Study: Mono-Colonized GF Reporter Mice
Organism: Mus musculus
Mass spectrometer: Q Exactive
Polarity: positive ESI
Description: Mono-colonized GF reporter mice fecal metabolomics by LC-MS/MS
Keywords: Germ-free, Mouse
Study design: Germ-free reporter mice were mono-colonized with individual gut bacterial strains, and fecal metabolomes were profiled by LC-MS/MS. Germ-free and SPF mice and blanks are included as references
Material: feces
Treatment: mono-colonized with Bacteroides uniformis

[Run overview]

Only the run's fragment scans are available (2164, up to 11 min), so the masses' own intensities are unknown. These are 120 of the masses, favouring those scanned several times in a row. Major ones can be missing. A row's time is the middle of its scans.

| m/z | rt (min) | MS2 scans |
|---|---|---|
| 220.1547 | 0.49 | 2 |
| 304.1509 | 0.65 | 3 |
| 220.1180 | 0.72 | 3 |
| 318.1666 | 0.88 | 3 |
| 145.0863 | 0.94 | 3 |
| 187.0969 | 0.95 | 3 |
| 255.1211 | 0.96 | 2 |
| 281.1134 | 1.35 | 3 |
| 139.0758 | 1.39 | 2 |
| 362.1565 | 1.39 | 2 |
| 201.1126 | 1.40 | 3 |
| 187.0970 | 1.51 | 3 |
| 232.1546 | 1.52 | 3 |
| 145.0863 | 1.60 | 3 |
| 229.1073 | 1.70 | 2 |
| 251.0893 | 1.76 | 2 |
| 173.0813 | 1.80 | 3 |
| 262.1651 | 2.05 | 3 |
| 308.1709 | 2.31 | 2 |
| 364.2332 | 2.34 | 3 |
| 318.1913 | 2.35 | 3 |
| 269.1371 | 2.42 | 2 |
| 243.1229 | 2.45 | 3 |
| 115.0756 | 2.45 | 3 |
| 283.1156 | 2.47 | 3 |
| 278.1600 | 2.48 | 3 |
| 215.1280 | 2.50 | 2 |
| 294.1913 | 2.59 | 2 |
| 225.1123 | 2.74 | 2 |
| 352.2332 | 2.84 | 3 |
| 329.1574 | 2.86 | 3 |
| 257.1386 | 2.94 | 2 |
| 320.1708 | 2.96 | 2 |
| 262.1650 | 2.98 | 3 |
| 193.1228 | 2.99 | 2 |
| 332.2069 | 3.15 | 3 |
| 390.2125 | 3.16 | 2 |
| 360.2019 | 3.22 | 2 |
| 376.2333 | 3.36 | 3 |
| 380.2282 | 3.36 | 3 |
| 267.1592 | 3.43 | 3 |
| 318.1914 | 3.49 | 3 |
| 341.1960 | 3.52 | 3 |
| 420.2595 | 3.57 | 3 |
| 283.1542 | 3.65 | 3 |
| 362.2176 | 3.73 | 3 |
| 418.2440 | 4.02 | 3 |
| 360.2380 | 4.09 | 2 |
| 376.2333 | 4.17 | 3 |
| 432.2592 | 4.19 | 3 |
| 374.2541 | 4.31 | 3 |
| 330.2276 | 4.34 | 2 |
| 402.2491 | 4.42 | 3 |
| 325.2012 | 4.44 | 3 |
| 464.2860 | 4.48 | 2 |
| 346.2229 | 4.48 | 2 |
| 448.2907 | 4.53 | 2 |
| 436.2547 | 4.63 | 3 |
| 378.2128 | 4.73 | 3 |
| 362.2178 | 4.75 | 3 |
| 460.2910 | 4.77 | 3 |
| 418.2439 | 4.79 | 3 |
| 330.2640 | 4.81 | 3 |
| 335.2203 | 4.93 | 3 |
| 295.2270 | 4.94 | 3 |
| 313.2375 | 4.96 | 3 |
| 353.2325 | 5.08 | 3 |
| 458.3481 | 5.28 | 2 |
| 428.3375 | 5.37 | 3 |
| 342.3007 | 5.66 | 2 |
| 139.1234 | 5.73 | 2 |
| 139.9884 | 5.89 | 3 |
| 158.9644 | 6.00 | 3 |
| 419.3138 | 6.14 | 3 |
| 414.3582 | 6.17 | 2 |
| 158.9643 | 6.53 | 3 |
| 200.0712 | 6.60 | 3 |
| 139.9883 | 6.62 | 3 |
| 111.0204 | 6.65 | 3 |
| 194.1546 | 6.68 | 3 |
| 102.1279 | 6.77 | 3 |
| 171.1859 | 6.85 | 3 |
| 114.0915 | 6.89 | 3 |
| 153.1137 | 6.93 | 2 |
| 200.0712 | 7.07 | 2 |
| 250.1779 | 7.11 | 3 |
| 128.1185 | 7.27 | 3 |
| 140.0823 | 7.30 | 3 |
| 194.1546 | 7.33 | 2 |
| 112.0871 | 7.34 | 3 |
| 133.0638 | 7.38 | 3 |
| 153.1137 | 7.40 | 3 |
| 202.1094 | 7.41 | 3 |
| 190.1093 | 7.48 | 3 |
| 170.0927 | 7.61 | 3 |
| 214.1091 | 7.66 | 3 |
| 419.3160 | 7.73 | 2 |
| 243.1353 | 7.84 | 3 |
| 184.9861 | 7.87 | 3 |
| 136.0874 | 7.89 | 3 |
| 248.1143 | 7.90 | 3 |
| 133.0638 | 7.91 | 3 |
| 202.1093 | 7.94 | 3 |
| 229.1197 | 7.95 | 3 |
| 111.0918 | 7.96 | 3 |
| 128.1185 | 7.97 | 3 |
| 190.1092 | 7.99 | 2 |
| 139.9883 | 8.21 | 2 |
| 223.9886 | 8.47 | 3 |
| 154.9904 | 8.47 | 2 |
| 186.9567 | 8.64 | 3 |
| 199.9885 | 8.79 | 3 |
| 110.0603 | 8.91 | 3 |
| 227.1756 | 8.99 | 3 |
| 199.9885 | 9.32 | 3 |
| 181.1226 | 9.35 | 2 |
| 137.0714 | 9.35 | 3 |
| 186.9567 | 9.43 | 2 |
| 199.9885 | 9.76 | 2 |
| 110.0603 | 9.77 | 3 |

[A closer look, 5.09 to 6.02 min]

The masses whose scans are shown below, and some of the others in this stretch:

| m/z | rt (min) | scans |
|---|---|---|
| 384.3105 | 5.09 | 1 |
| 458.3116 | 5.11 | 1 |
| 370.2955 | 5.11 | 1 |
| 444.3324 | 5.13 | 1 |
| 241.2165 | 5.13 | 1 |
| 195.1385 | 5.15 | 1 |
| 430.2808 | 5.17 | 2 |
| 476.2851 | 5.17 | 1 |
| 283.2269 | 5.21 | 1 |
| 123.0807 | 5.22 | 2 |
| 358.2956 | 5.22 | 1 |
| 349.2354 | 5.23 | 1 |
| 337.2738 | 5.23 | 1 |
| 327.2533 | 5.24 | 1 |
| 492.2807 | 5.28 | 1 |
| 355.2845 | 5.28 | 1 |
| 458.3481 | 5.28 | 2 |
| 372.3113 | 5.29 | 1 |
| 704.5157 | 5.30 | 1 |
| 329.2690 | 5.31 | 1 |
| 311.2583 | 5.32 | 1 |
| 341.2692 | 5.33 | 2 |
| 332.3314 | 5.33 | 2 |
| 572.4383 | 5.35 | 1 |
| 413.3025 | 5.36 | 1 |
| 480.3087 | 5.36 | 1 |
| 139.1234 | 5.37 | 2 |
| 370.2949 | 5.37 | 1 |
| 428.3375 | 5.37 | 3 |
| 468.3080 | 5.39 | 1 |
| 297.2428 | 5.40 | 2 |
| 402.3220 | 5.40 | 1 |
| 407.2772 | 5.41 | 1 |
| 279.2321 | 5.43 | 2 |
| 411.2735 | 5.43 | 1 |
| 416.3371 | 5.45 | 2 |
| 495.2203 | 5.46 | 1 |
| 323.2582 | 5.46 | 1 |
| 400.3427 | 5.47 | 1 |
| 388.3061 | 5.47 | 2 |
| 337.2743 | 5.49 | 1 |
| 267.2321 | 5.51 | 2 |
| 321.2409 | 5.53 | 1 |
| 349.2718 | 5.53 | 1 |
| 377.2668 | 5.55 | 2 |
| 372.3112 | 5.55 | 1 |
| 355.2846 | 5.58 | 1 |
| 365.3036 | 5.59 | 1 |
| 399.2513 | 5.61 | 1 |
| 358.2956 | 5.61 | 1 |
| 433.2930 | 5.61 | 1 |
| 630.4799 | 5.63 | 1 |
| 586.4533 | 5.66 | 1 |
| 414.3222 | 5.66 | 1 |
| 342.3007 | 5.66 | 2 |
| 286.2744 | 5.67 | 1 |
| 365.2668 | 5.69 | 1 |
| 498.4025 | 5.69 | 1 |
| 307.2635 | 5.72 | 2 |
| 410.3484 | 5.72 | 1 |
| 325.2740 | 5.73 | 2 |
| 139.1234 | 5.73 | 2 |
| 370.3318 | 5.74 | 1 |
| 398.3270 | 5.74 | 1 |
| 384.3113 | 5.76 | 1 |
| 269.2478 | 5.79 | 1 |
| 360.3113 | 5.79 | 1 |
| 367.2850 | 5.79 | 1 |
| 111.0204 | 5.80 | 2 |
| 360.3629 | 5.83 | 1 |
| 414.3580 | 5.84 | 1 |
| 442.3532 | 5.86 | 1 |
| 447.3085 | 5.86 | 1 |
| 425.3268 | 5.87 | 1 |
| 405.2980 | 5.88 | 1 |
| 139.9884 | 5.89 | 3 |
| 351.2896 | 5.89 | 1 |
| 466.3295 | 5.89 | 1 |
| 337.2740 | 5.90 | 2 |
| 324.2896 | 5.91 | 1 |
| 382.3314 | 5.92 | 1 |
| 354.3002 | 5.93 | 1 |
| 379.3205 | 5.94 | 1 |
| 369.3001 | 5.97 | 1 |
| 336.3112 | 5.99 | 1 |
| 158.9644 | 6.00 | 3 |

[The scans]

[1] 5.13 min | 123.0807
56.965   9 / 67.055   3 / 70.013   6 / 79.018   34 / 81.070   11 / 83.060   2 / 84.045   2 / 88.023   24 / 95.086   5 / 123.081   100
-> Ion C8H11O+, likely [M+H]+ of C8H10O; structure open.
Assigned peaks:
- 67.055 = C5H7+
- 79.018 = C5H3O+
- 81.070 = C6H9+
- 95.086 = C7H11+

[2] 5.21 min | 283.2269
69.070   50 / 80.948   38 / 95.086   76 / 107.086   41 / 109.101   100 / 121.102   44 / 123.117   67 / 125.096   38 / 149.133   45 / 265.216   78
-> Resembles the [M+H-H2O]+ spectrum of FA 16:1 (m/z 237.2213); the precursor differs by +CH2O2. Ion formula C17H31O3+. Treat the relationship as a lead only.
Assigned peaks:
- 69.070 = C5H9+
- 95.086 = C7H11+
- 107.086 = C8H11+
- 109.101 = C8H13+
- 123.117 = C9H15+
- 125.096 = C8H13O+
- 149.133 = C11H17+
- 265.216 = C17H29O2+

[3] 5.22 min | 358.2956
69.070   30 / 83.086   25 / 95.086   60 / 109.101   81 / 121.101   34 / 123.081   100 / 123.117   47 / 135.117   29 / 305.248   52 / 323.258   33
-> Ion formula C20H40NO4+; adduct and structure open.
Assigned peaks:
- 69.070 = C5H9+
- 83.086 = C6H11+
- 95.086 = C7H11+
- 109.101 = C8H13+
- 123.117 = C9H15+
- 135.117 = C10H15+
- 305.248 = C20H33O2+
- 323.258 = C20H35O3+

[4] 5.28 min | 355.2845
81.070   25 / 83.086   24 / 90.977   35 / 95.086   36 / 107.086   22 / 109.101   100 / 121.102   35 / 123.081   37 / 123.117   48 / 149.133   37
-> Ion C21H39O4+, likely [M+H]+ of C21H38O4; structure open.
Assigned peaks:
- 81.070 = C6H9+
- 83.086 = C6H11+
- 95.086 = C7H11+
- 107.086 = C8H11+
- 109.101 = C8H13+
- 123.117 = C9H15+
- 149.133 = C11H17+

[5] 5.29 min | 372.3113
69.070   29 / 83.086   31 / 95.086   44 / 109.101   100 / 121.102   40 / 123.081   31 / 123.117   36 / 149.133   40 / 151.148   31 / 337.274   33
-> Elutes with scan 4, and together they fit one molecule, C21H38O4, as [M+H]+ there and [M+NH4]+ here. So this ion is probably C21H42NO4+.
Assigned peaks:
- 69.070 = C5H9+
- 83.086 = C6H11+
- 95.086 = C7H11+
- 109.101 = C8H13+
- 123.117 = C9H15+
- 149.133 = C11H17+
- 151.148 = C11H19+
- 337.274 = C21H37O3+

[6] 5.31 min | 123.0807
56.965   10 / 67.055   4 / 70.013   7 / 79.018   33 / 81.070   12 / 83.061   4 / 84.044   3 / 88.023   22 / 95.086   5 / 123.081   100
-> Ion C8H11O+, likely [M+H]+ of C8H10O; structure open.
Assigned peaks:
- 67.055 = C5H7+
- 79.018 = C5H3O+
- 81.070 = C6H9+
- 95.086 = C7H11+

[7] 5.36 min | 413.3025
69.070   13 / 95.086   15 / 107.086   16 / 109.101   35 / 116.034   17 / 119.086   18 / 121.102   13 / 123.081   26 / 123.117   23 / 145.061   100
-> Formula candidates: C22H41N2O5+, score 0.83. The first would be C22H40N2O5 as [M+H]+. If C22H41N2O5+: assigned ions: 145.061 C5H9N2O3+, 123.117 C9H15+, 119.086 C9H11+, 116.034 C4H6NO3+, 109.101 C8H13+, 107.086 C8H11+, 95.086 C7H11+, 69.070 C5H9+.

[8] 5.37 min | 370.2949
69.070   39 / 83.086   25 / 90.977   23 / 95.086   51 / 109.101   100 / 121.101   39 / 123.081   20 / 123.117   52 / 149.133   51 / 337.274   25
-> Ion C21H40NO4+, likely [M+NH4]+ of C21H36O4; structure open.
Assigned peaks:
- 69.070 = C5H9+
- 83.086 = C6H11+
- 95.086 = C7H11+
- 109.101 = C8H13+
- 123.117 = C9H15+
- 149.133 = C11H17+

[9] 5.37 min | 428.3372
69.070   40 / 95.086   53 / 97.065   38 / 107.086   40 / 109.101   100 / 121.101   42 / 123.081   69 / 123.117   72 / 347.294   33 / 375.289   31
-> Ion C24H46NO5+, likely [M+NH4]+ of C24H42O5; structure open.
Assigned peaks:
- 69.070 = C5H9+
- 95.086 = C7H11+
- 97.065 = C6H9O+
- 107.086 = C8H11+
- 109.101 = C8H13+
- 123.117 = C9H15+
- 347.294 = C23H39O2+
- 375.289 = C24H39O3+

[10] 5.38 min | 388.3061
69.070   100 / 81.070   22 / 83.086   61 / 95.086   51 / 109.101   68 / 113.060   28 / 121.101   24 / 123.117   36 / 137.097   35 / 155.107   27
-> Ion C21H42NO5+, likely [M+NH4]+ of C21H38O5; structure open.
Assigned peaks:
- 69.070 = C5H9+
- 81.070 = C6H9+
- 83.086 = C6H11+
- 95.086 = C7H11+
- 109.101 = C8H13+
- 113.060 = C6H9O2+
- 123.117 = C9H15+
- 155.107 = C9H15O2+

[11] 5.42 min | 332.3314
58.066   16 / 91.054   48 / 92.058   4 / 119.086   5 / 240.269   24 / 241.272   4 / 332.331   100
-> Ion formula C23H42N+; adduct and structure open. Class: Benzene and substituted derivatives.
Assigned peaks:
- 58.066 = C3H8N+
- 91.054 = C7H7+
- 119.086 = C9H11+
- 240.269 = C16H34N+
- 332.331 = precursor

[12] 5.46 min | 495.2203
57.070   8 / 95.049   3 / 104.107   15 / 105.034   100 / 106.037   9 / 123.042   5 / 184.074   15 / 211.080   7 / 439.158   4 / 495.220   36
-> Fragments with one fitting formula: 104.107 C5H14NO+, 57.070 C4H9+. Possible markers: 104.107 (choline).

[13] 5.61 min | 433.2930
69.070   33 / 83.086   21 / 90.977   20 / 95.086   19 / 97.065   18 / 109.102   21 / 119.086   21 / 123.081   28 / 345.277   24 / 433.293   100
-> Ion C24H42NaO5+, likely [M+Na]+ of C24H42O5; structure open.
Assigned peaks:
- 69.070 = C5H9+
- 83.086 = C6H11+
- 95.086 = C7H11+
- 97.065 = C6H9O+
- 109.102 = C8H13+
- 119.086 = C9H11+
- 345.277 = C21H38NaO2+
- 433.293 = precursor

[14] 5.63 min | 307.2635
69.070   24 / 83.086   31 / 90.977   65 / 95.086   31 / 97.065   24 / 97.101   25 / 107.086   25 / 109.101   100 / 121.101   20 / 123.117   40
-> Ion formula C20H35O2+; adduct and structure open.
Assigned peaks:
- 69.070 = C5H9+
- 83.086 = C6H11+
- 95.086 = C7H11+
- 97.065 = C6H9O+
- 97.101 = C7H13+
- 107.086 = C8H11+
- 109.101 = C8H13+
- 123.117 = C9H15+

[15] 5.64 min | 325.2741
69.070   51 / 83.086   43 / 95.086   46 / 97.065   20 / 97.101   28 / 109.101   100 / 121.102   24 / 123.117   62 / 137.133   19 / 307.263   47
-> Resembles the [M+H-H2O]+ spectrum of FA 16:1 (m/z 237.2213); the precursor differs by +C4H8O2. Ion formula C20H37O3+. The link is tentative.
Assigned peaks:
- 69.070 = C5H9+
- 83.086 = C6H11+
- 95.086 = C7H11+
- 97.065 = C6H9O+
- 97.101 = C7H13+
- 109.101 = C8H13+
- 123.117 = C9H15+
- 137.133 = C10H17+
- 307.263 = C20H35O2+

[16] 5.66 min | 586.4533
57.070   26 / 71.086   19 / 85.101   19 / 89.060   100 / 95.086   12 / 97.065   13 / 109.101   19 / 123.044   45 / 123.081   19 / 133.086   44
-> [M+NH4]+ of C29H60O10; a weak lead is CCCCCCCCCCCOCCOCCOCCOCCOCCOCCOCCOCCOCCO or something close to it. Class: Organooxygen compounds.
Assigned peaks:
- 57.070 = C4H9+
- 71.086 = C5H11+
- 85.101 = C6H13+
- 89.060 = C4H9O2+
- 95.086 = C7H11+
- 97.065 = C6H9O+
- 109.101 = C8H13+
- 123.044 = C7H7O2+
- 133.086 = C6H13O3+

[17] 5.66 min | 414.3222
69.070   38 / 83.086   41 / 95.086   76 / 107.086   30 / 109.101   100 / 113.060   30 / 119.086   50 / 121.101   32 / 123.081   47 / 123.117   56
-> Ion C23H44NO5+, likely [M+NH4]+ of C23H40O5; structure open.
Assigned peaks:
- 69.070 = C5H9+
- 83.086 = C6H11+
- 95.086 = C7H11+
- 107.086 = C8H11+
- 109.101 = C8H13+
- 113.060 = C6H9O2+
- 119.086 = C9H11+
- 123.117 = C9H15+

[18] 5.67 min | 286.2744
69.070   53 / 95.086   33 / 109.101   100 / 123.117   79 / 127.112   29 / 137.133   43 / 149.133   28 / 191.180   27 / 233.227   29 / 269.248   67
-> Ion C17H36NO2+, likely [M+NH4]+ of C17H32O2; structure open.
Assigned peaks:
- 69.070 = C5H9+
- 95.086 = C7H11+
- 109.101 = C8H13+
- 123.117 = C9H15+
- 127.112 = C8H15O+
- 137.133 = C10H17+
- 149.133 = C11H17+
- 191.180 = C14H23+
- 233.227 = C17H29+
- 269.248 = C17H33O2+

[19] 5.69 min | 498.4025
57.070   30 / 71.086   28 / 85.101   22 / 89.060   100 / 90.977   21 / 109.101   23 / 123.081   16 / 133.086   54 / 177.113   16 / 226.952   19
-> Ion C25H56NO8+, likely [M+NH4]+ of C25H52O8; structure open. Class: Organooxygen compounds.
Possible structures for C25H52O8 [M+NH4]+ (probability):
- CCCCCCCCCCCOCCOCCOCCOCCOCCOCCOCCO, p=47%
- something else, p=53%
Assigned peaks:
- 57.070 = C4H9+
- 71.086 = C5H11+
- 85.101 = C6H13+
- 89.060 = C4H9O2+
- 109.101 = C8H13+
- 133.086 = C6H13O3+
- 177.113 = C8H17O4+

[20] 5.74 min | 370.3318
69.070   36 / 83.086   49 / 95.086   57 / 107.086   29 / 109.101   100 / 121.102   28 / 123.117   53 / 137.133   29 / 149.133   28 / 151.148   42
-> Ion C22H44NO3+, likely [M+NH4]+ of C22H40O3; structure open.
Assigned peaks:
- 69.070 = C5H9+
- 83.086 = C6H11+
- 95.086 = C7H11+
- 107.086 = C8H11+
- 109.101 = C8H13+
- 123.117 = C9H15+
- 137.133 = C10H17+
- 149.133 = C11H17+
- 151.148 = C11H19+

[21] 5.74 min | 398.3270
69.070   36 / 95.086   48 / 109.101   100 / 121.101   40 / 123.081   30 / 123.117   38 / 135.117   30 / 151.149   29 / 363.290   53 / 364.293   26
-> Ion formula C23H44NO4+; adduct and structure open.
Assigned peaks:
- 69.070 = C5H9+
- 95.086 = C7H11+
- 109.101 = C8H13+
- 123.117 = C9H15+
- 135.117 = C10H15+
- 151.149 = C11H19+
- 363.290 = C23H39O3+

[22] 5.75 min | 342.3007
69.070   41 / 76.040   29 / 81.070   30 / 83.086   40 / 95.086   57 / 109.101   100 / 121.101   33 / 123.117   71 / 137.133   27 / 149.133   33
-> Ion formula C20H40NO3+; adduct and structure open.
Assigned peaks:
- 69.070 = C5H9+
- 81.070 = C6H9+
- 83.086 = C6H11+
- 95.086 = C7H11+
- 109.101 = C8H13+
- 123.117 = C9H15+
- 137.133 = C10H17+
- 149.133 = C11H17+

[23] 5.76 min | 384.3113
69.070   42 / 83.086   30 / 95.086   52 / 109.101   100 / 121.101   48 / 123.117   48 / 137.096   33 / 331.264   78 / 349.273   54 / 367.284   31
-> Ion formula C22H42NO4+; adduct and structure open.
Assigned peaks:
- 69.070 = C5H9+
- 83.086 = C6H11+
- 95.086 = C7H11+
- 109.101 = C8H13+
- 123.117 = C9H15+
- 331.264 = C22H35O2+
- 349.273 = C22H37O3+
- 367.284 = C22H39O4+

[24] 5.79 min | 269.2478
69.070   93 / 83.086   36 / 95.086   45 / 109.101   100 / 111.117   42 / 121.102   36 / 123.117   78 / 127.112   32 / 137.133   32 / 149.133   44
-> Ion C17H33O2+, likely [M+H]+ of C17H32O2; structure open.
Possible structures for C17H32O2 [M+H]+ (probability):
- CC(O)CC1C(C)(O)CCC2C(C)(C)CCCC21C, p=16%
- something else, p=84%
Assigned peaks:
- 69.070 = C5H9+
- 83.086 = C6H11+
- 95.086 = C7H11+
- 109.101 = C8H13+
- 111.117 = C8H15+
- 123.117 = C9H15+
- 127.112 = C8H15O+
- 137.133 = C10H17+

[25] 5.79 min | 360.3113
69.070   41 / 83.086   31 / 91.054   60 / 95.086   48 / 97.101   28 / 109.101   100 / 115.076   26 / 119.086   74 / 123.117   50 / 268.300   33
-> Ion formula C20H42NO4+; adduct and structure open.
Assigned peaks:
- 69.070 = C5H9+
- 83.086 = C6H11+
- 91.054 = C7H7+
- 95.086 = C7H11+
- 97.101 = C7H13+
- 109.101 = C8H13+
- 115.076 = C6H11O2+
- 119.086 = C9H11+
- 123.117 = C9H15+
- 268.300 = C18H38N+

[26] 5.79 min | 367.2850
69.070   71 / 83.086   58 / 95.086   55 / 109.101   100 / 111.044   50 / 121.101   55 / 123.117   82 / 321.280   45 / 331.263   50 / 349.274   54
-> Ion formula C22H39O4+; adduct and structure open.
Assigned peaks:
- 69.070 = C5H9+
- 83.086 = C6H11+
- 95.086 = C7H11+
- 109.101 = C8H13+
- 111.044 = C6H7O2+
- 123.117 = C9H15+
- 321.280 = C21H37O2+
- 331.263 = C22H35O2+
- 349.274 = C22H37O3+

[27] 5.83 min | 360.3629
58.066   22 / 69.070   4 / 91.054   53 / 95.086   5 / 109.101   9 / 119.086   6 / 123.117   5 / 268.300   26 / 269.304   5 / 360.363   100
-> Cetalkonium, CCCCCCCCCCCCCCCC[N+](C)(C)Cc1ccccc1 or a close isomer (C25H46N, [M]+). Class: Benzene and substituted derivatives.
Assigned peaks:
- 58.066 = C3H8N+
- 69.070 = C5H9+
- 91.054 = C7H7+
- 95.086 = C7H11+
- 109.101 = C8H13+
- 119.086 = C9H11+
- 123.117 = C9H15+
- 268.300 = C18H38N+
- 360.363 = precursor

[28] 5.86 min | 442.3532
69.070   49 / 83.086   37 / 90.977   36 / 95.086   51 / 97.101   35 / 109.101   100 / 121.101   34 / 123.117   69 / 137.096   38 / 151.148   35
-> Ion C25H48NO5+, likely [M+NH4]+ of C25H44O5; structure open.
Assigned peaks:
- 69.070 = C5H9+
- 83.086 = C6H11+
- 95.086 = C7H11+
- 97.101 = C7H13+
- 109.101 = C8H13+
- 123.117 = C9H15+
- 151.148 = C11H19+

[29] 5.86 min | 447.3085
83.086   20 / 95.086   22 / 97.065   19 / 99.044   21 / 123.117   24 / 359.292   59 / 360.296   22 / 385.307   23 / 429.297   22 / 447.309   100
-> Comes out with scan 28, and together they fit one molecule, C25H44O5, as [M+NH4]+ there and [M+Na]+ here. The ion is then C25H44NaO5+.
Assigned peaks:
- 83.086 = C6H11+
- 95.086 = C7H11+
- 97.065 = C6H9O+
- 99.044 = C5H7O2+
- 123.117 = C9H15+
- 359.292 = C22H40NaO2+
- 385.307 = C24H42NaO2+
- 429.297 = C25H42NaO4+
- 447.309 = precursor

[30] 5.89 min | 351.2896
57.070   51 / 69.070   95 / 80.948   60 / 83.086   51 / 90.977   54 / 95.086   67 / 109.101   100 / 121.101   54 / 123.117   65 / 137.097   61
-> Ion formula C22H39O3+; adduct and structure open.
Assigned peaks:
- 57.070 = C4H9+
- 69.070 = C5H9+
- 83.086 = C6H11+
- 95.086 = C7H11+
- 109.101 = C8H13+
- 123.117 = C9H15+

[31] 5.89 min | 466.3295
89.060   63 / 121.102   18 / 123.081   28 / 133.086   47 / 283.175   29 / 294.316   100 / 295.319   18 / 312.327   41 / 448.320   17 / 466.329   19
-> Tentatively the lipid LPE O-18:1 (C23H48NO6P, [M+H]+).
Assigned peaks:
- 294.316 = C20H40N+
- 312.327 = C20H42NO+
- 448.320 = C23H47NO5P+
- 466.329 = precursor

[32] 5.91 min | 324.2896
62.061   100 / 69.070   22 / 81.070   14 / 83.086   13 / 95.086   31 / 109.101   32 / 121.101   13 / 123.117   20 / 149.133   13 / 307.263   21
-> Lipid: NAE 18:2 (C20H37NO2, [M+H]+).
Assigned peaks:
- 62.061 = C2H8NO+
- 69.070 = C5H9+
- 81.070 = C6H9+
- 83.086 = C6H11+
- 95.086 = C7H11+
- 109.101 = C8H13+
- 123.117 = C9H15+
- 149.133 = C11H17+
- 307.263 = C20H35O2+

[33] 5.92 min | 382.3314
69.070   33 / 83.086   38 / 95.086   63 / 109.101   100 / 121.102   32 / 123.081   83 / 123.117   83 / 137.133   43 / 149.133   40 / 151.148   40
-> Ion C23H44NO3+, likely [M+NH4]+ of C23H40O3; structure open.
Assigned peaks:
- 69.070 = C5H9+
- 83.086 = C6H11+
- 95.086 = C7H11+
- 109.101 = C8H13+
- 123.117 = C9H15+
- 137.133 = C10H17+
- 149.133 = C11H17+
- 151.148 = C11H19+

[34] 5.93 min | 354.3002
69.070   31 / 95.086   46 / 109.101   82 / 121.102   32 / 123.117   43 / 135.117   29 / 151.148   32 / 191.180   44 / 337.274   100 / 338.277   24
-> Ion formula C21H40NO3+; adduct and structure open.
Assigned peaks:
- 69.070 = C5H9+
- 95.086 = C7H11+
- 109.101 = C8H13+
- 123.117 = C9H15+
- 135.117 = C10H15+
- 151.148 = C11H19+
- 191.180 = C14H23+
- 337.274 = C21H37O3+

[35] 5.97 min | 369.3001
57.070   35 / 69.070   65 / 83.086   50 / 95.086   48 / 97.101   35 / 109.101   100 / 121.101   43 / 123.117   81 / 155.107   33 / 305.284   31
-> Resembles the [M+H]+ spectrum of FA 18:2 (m/z 281.2475); the precursor differs by +C4H8O2. So [M+H]+ of C22H40O4. The formula is firmer than the structure.
Assigned peaks:
- 57.070 = C4H9+
- 69.070 = C5H9+
- 83.086 = C6H11+
- 95.086 = C7H11+
- 97.101 = C7H13+
- 109.101 = C8H13+
- 123.117 = C9H15+
- 155.107 = C9H15O2+

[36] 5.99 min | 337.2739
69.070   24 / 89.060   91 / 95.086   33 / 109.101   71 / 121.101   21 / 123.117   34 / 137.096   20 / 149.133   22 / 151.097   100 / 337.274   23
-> Ion formula C21H37O3+; adduct and structure open.
Assigned peaks:
- 69.070 = C5H9+
- 95.086 = C7H11+
- 109.101 = C8H13+
- 123.117 = C9H15+
- 149.133 = C11H17+
- 337.274 = precursor

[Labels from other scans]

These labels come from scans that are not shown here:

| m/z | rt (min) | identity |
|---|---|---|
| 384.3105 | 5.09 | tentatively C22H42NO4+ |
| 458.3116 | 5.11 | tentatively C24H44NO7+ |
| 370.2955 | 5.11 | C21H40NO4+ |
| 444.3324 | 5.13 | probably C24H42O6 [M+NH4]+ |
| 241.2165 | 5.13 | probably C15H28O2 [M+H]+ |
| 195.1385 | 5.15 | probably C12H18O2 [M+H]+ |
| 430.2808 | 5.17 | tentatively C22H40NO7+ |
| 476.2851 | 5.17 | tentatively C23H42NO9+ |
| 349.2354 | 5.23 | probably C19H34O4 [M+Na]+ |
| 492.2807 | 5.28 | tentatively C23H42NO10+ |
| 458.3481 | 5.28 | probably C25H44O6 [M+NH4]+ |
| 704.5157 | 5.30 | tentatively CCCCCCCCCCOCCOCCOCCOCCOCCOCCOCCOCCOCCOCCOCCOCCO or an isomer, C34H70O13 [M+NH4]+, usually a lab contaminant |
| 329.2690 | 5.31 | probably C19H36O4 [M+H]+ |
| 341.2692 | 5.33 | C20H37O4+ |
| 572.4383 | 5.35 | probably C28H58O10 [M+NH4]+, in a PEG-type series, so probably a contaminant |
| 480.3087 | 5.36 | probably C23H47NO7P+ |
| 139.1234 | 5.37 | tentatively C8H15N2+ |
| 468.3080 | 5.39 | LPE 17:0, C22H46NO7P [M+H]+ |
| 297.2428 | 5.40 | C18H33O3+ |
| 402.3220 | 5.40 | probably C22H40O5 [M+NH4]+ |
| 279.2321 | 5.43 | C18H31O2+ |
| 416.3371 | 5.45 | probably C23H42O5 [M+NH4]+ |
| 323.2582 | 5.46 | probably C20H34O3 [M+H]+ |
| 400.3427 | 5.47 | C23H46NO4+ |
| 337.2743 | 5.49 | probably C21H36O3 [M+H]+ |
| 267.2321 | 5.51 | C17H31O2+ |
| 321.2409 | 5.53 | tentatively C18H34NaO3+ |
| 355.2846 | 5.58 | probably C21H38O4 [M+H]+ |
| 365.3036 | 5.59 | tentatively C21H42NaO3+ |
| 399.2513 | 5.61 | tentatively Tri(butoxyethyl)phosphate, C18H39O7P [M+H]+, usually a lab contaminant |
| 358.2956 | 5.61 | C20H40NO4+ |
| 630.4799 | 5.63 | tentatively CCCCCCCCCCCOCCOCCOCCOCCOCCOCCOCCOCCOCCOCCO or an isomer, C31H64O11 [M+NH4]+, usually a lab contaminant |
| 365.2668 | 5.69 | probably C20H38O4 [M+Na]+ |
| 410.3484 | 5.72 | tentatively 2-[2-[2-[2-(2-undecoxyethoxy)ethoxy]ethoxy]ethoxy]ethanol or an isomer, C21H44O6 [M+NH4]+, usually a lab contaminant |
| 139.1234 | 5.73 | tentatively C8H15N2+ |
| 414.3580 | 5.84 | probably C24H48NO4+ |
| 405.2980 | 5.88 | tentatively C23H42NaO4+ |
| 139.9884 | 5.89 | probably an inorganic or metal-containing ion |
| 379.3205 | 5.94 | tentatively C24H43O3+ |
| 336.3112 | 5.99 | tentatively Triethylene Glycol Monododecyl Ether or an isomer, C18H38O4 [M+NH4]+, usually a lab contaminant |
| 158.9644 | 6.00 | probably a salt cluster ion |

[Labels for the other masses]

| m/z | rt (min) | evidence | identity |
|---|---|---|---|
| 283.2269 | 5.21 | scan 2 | C17H31O3+ |
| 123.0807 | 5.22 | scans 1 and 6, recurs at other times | probably C8H10O [M+H]+ (perhaps background, or a peak's tail) |
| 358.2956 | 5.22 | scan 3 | C20H40NO4+ |
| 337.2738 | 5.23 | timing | probably [M+H-H2O]+ of the molecule that gives 355.2845 (C21H38O4) |
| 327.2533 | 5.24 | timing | probably [M+H]+ of the molecule that gives 349.2354 (C19H34O4) |
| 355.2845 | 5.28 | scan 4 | probably C21H38O4 [M+H]+ |
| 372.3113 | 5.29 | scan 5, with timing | probably [M+NH4]+ of the molecule that gives 355.2845 (C21H38O4) |
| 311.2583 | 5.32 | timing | probably [M+H-H2O]+ of the molecule that gives 329.2690 (C19H36O4) |
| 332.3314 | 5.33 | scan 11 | C23H42N+ |
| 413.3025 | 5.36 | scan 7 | no label |
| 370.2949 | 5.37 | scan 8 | probably C21H36O4 [M+NH4]+ |
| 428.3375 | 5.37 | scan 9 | probably C24H42O5 [M+NH4]+ |
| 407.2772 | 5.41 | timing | probably [M+Na]+ of the molecule that gives 402.3220 (C22H40O5) |
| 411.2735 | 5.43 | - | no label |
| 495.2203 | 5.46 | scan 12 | no label |
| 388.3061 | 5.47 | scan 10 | probably C21H38O5 [M+NH4]+ |
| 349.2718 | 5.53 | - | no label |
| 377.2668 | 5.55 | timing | probably [M+Na]+ of the molecule that gives 355.2846 (C21H38O4) |
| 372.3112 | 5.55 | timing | probably [M+NH4]+ of the molecule that gives 355.2846 (C21H38O4) |
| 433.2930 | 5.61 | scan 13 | probably C24H42O5 [M+Na]+ |
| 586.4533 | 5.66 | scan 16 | tentatively CCCCCCCCCCCOCCOCCOCCOCCOCCOCCOCCOCCOCCO or an isomer, C29H60O10 [M+NH4]+, usually a lab contaminant |
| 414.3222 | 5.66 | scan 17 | probably C23H40O5 [M+NH4]+ |
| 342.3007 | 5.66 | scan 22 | C20H40NO3+ |
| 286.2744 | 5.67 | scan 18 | probably C17H32O2 [M+NH4]+ |
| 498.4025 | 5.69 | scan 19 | probably C25H52O8 [M+NH4]+ |
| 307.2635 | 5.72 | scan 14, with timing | probably [M+H-2H2O]+ of the molecule that gives 365.2668 (C20H38O4) |
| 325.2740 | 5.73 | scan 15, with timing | probably [M+H-H2O]+ of the molecule that gives 365.2668 (C20H38O4) |
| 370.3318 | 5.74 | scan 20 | probably C22H40O3 [M+NH4]+ |
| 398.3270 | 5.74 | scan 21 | C23H44NO4+ |
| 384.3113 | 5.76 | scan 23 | C22H42NO4+ |
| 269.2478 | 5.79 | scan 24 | probably C17H32O2 [M+H]+ |
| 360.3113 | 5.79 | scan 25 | C20H42NO4+ |
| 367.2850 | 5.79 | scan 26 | C22H39O4+ |
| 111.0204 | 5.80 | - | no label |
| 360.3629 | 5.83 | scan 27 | Cetalkonium or an isomer, C25H46N [M]+, usually a lab contaminant |
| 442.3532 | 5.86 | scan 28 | probably C25H44O5 [M+NH4]+ |
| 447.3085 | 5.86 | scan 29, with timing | probably [M+Na]+ of the molecule that gives 442.3532 (C25H44O5) |
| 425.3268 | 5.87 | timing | probably [M+H]+ of the molecule that gives 442.3532 (C25H44O5) |
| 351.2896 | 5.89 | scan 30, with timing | probably [M+H-H2O]+ of the molecule that gives 369.3001 (C22H40O4) |
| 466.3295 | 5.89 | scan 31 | tentatively LPE O-18:1, C23H48NO6P [M+H]+ |
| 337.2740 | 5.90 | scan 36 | C21H37O3+ |
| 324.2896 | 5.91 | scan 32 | NAE 18:2, C20H37NO2 [M+H]+ |
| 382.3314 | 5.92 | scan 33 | probably C23H40O3 [M+NH4]+ |
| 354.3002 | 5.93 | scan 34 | C21H40NO3+ |
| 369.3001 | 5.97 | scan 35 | probably C22H40O4 [M+H]+ |

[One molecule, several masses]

- At 5.23 min, 2 masses probably come from one molecule, C19H34O4: 349.2354 [M+Na]+ and 327.2533 [M+H]+.
- At 5.28 min, 3 masses probably come from one molecule, C21H38O4: 355.2845 [M+H]+, 372.3113 [M+NH4]+ and 337.2738 [M+H-H2O]+.
- At 5.31 min, 2 masses probably come from one molecule, C19H36O4: 329.2690 [M+H]+ and 311.2583 [M+H-H2O]+.
- At 5.40 min, 2 masses probably come from one molecule, C22H40O5: 402.3220 [M+NH4]+ and 407.2772 [M+Na]+.
- At 5.58 min, 3 masses probably come from one molecule, C21H38O4: 355.2846 [M+H]+, 377.2668 [M+Na]+ and 372.3112 [M+NH4]+.
- At 5.69 min, 3 masses probably come from one molecule, C20H38O4: 365.2668 [M+Na]+, 325.2740 [M+H-H2O]+ and 307.2635 [M+H-2H2O]+.
- At 5.86 min, 3 masses probably come from one molecule, C25H44O5: 442.3532 [M+NH4]+, 425.3268 [M+H]+ and 447.3085 [M+Na]+.
- At 5.97 min, 2 masses probably come from one molecule, C22H40O4: 369.3001 [M+H]+ and 351.2896 [M+H-H2O]+.